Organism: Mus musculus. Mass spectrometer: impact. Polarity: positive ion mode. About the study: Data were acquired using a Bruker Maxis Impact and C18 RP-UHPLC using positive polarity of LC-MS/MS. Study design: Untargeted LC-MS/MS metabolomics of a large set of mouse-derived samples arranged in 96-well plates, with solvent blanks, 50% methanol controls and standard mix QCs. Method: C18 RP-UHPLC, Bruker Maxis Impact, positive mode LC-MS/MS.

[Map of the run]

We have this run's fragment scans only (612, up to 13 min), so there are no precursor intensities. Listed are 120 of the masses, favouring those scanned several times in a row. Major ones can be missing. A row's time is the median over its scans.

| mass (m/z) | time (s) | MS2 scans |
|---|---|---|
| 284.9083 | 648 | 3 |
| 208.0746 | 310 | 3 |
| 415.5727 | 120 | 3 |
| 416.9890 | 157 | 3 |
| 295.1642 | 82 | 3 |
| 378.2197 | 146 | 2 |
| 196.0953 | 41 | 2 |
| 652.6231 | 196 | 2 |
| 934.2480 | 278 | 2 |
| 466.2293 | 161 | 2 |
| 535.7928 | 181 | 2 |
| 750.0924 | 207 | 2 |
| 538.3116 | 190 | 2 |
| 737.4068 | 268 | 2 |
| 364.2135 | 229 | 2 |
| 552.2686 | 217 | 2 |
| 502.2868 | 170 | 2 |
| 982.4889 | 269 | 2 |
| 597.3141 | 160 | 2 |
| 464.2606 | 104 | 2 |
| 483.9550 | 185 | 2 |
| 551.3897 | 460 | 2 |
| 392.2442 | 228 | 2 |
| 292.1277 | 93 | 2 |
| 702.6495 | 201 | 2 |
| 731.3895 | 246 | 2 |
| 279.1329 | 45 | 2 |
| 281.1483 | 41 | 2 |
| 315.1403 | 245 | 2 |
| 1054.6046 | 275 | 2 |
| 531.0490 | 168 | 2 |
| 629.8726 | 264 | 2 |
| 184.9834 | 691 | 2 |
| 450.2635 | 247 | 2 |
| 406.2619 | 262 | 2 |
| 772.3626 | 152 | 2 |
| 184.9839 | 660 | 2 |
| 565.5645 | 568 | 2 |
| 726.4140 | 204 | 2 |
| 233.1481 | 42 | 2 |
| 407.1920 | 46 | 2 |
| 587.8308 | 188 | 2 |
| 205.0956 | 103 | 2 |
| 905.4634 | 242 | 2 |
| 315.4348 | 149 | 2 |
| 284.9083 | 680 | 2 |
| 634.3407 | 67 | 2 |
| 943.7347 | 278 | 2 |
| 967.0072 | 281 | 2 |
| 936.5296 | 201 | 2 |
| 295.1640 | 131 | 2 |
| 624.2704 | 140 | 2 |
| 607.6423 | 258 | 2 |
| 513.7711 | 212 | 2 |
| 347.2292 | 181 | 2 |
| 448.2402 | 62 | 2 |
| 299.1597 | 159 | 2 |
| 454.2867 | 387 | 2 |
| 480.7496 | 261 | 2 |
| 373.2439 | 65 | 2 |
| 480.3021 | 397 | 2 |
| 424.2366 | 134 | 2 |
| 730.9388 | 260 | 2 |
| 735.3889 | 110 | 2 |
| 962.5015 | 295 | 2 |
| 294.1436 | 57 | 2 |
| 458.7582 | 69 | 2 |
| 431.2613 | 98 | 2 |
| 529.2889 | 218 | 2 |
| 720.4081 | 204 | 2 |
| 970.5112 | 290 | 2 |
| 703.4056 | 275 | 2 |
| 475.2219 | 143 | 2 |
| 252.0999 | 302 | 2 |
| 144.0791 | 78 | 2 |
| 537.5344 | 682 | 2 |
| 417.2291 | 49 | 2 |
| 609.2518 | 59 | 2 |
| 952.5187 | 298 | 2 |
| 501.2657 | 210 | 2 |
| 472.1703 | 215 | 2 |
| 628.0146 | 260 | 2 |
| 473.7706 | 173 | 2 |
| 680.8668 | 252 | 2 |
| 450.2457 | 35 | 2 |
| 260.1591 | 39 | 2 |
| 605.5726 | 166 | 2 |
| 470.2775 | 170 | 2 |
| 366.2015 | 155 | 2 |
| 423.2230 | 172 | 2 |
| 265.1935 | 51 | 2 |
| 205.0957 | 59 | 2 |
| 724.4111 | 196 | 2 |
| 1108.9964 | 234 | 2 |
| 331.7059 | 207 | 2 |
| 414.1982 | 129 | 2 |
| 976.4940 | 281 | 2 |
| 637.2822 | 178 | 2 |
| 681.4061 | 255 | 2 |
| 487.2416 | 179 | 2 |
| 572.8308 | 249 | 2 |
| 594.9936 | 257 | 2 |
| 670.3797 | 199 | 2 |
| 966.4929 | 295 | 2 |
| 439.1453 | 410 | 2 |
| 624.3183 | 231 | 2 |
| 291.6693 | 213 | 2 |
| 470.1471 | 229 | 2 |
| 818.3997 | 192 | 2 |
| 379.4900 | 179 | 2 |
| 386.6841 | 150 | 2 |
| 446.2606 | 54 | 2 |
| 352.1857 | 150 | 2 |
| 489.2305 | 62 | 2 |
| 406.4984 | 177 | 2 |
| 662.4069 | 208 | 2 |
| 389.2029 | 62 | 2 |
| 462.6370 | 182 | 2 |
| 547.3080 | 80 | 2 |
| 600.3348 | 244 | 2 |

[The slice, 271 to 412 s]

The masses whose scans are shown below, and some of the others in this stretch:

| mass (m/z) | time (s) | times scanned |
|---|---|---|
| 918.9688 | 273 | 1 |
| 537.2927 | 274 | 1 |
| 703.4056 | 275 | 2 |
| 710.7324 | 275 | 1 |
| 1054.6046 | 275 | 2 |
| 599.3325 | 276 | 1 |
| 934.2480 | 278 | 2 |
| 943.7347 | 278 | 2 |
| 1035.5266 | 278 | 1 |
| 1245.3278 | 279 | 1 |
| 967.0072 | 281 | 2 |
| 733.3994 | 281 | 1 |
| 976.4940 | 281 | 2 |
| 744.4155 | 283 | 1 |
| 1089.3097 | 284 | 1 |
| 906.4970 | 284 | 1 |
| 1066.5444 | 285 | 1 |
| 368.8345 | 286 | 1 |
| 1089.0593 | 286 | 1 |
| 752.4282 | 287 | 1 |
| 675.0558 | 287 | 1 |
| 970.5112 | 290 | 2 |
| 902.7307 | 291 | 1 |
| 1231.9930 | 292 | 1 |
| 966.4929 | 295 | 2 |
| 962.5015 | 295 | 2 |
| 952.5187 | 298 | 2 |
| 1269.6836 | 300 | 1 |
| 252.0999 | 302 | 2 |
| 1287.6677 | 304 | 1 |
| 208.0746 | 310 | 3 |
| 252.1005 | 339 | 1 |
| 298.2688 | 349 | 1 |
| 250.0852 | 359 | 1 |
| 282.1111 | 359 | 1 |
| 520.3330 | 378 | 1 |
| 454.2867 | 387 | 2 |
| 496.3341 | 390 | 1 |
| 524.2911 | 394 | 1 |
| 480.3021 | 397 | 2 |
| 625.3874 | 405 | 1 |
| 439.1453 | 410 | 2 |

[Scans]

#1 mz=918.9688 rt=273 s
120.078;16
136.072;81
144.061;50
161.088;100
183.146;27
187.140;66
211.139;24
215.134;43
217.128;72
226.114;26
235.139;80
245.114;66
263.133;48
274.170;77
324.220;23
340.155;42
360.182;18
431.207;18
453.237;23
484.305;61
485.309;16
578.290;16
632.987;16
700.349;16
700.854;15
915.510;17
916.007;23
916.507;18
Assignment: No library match. No confident formula.

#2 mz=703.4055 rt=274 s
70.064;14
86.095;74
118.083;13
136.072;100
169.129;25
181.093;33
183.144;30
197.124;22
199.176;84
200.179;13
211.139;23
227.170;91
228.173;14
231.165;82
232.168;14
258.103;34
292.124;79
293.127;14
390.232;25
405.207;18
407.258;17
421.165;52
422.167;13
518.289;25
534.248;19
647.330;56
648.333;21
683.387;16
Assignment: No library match. No confident formula. Small ions: 86.095 C5H12N+, 70.064 C4H8N+. Commonly read as 86.095 (leucine or isoleucine immonium), though other structures fit.

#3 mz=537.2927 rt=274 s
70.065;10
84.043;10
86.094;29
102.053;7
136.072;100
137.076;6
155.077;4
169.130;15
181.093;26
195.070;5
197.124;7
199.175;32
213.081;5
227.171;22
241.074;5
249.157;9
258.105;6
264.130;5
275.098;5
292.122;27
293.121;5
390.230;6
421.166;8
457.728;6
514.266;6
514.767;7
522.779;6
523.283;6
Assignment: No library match. No confident formula. Small ions: 102.053 C4H8NO2+, 86.094 C5H12N+, 70.065 C4H8N+. Commonly read as 86.094 (leucine or isoleucine immonium), though other structures fit.

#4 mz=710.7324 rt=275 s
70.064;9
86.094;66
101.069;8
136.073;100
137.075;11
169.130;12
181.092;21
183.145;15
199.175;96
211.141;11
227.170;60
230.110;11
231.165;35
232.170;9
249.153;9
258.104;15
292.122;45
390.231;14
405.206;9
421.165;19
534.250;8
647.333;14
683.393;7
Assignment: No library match. No confident formula. Small ions: 101.069 C4H9N2O+, 86.094 C5H12N+, 70.064 C4H8N+. Commonly read as 86.094 (leucine or isoleucine immonium), though other structures fit.

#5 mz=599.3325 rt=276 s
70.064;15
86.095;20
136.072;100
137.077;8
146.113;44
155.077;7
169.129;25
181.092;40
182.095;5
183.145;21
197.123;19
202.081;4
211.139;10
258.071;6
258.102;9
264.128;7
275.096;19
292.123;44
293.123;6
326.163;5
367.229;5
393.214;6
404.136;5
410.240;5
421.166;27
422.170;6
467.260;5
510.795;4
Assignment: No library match. No confident formula. Small ions: 86.095 C5H12N+, 70.064 C4H8N+. Commonly read as 86.095 (leucine or isoleucine immonium), though other structures fit.

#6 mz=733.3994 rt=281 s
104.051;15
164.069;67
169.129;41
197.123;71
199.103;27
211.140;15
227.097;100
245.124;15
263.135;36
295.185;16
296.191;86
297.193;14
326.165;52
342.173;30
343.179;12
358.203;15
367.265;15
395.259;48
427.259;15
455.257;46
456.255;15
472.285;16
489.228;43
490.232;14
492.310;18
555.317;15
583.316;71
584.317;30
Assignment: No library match. No confident formula.

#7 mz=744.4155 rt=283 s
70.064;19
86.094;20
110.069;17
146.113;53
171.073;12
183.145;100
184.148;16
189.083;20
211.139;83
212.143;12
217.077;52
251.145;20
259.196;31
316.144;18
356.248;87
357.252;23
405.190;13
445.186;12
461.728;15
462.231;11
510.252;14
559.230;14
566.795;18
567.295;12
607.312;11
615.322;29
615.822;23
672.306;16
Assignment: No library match. No confident formula. Small ions: 86.094 C5H12N+, 70.064 C4H8N+. Commonly read as 86.094 (leucine or isoleucine immonium), 70.064 (proline immonium), though other structures fit.

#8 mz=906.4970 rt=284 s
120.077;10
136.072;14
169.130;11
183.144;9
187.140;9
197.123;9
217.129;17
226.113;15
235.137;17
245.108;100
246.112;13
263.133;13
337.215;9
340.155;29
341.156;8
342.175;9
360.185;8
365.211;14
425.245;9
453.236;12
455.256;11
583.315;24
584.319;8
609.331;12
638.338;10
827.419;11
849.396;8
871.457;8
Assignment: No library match. No confident formula.

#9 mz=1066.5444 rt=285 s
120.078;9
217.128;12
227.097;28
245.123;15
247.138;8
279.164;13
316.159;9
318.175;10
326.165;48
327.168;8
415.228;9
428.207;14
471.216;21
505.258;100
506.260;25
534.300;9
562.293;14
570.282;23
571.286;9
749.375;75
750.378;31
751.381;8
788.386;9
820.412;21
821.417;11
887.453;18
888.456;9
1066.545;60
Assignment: Ion C56H76N9O12+, likely [M+H]+ of C56H75N9O12; structure open. Estimated probability 0.73. Likely class: Carboxylic acids and derivatives.
Candidates for C56H75N9O12 [M+H]+, with the chance of each: 0.15 COC(=O)C(Cc1ccccc1)NC(=O)C(NC(=O)C(CCC(=O)O)NC(=O)C1CCCN1C(=O)C(Cc1ccccc1)NC(=O)C1CCCN1C(=O)C(C)NC(=O)C(NC(=O)C(N)Cc1ccccc1)C(C)C)C(C)C (in silico) | 0.85 something else

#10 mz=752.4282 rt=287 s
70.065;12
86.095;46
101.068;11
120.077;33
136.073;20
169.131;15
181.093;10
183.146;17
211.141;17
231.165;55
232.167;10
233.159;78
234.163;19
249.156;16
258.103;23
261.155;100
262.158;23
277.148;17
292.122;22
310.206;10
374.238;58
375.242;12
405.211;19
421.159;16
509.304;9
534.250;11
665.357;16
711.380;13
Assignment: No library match. No confident formula. Small ions: 86.095 C5H12N+, 70.065 C4H8N+. Commonly read as 86.095 (leucine or isoleucine immonium), though other structures fit.

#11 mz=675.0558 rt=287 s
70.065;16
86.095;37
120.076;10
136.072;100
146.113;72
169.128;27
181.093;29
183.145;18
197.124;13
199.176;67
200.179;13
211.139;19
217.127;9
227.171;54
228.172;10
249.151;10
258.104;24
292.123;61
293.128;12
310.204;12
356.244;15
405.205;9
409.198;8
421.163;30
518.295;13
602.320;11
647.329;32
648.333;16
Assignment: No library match. No confident formula. Small ions: 86.095 C5H12N+, 70.065 C4H8N+. Commonly read as 86.095 (leucine or isoleucine immonium), 70.065 (proline immonium), though other structures fit.

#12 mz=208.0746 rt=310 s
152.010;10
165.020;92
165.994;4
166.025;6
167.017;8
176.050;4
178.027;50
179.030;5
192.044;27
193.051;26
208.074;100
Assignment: Formula only (level 4): ion C14H10NO+; adduct uncertain.

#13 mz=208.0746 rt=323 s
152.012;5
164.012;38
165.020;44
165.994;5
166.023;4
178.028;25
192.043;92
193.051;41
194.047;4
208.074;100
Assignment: Best formula C14H9NO as [M+H]+; not identified further.

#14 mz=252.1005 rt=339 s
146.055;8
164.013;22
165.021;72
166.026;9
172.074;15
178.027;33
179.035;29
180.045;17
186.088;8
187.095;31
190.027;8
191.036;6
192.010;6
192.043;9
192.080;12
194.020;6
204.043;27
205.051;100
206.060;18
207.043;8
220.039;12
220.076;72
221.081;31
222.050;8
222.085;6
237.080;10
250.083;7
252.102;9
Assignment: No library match. No confident formula. Losses from the precursor: C2H6O to 206.060, C2H4O2 to 192.080.

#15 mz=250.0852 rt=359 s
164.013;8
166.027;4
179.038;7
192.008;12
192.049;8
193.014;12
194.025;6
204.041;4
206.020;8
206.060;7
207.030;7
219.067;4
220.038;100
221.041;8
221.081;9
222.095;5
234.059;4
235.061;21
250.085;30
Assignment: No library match. Formula candidates: C16H12NO2+, score 0.83. The first would be C16H11NO2 as [M+H]+.

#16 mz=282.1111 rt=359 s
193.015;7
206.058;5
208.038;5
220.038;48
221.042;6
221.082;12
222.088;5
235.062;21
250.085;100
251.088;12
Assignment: Ion C17H16NO3+, likely [M+H]+ of C17H15NO3; structure open. Estimated probability 0.76.
Peak assignments: 206.058 C14H8NO+ (loss of C3H8O2) | 250.085 C16H12NO2+ (loss of CH4O)

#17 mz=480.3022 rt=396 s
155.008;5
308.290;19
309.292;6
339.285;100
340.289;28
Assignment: Ion C23H47NO7P+, likely [M+H]+ of C23H46NO7P; structure open. Estimated probability 0.96. Likely class: Glycerophospholipids.
Peak assignments: 155.008 C3H8O5P+ | 308.290 C20H38NO+ | 339.285 C21H39O3+

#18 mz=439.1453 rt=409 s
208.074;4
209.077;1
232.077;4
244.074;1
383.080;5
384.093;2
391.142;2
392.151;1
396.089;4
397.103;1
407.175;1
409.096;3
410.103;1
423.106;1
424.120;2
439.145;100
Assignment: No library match. No confident formula. Losses from the precursor: CH4S to 391.142, C4H8 to 383.080.

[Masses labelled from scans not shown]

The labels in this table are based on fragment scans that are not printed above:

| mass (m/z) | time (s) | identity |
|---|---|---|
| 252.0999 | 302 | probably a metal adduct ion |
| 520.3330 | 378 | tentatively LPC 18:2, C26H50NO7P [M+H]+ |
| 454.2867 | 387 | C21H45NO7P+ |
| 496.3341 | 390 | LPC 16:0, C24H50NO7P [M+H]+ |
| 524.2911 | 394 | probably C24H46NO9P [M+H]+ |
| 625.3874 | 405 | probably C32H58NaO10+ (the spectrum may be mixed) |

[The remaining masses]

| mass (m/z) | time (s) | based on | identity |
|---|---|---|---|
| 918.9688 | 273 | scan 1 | no label |
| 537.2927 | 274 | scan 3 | no label |
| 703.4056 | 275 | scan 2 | no label |
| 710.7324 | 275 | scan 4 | no label |
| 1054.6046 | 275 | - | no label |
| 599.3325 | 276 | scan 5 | no label |
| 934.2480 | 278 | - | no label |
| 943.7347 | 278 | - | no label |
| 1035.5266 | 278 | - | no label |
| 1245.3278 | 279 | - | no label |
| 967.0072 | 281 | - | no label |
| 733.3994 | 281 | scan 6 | no label |
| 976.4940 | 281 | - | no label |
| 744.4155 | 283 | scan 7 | no label |
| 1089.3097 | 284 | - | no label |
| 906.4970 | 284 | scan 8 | no label |
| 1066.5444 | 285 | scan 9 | probably C56H75N9O12 [M+H]+ |
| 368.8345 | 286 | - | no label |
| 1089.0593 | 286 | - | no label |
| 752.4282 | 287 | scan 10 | no label |
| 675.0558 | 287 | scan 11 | no label |
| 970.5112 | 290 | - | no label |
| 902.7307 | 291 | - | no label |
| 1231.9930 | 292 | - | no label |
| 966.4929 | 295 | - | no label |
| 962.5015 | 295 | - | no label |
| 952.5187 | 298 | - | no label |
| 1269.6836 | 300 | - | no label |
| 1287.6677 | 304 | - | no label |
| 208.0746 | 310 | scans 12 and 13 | probably C14H9NO [M+H]+ |
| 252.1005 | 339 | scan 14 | no label |
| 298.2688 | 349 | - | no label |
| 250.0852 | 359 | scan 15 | no label |
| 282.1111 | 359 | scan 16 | probably C17H15NO3 [M+H]+ |
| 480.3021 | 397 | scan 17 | probably C23H46NO7P [M+H]+ |
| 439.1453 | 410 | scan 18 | no label |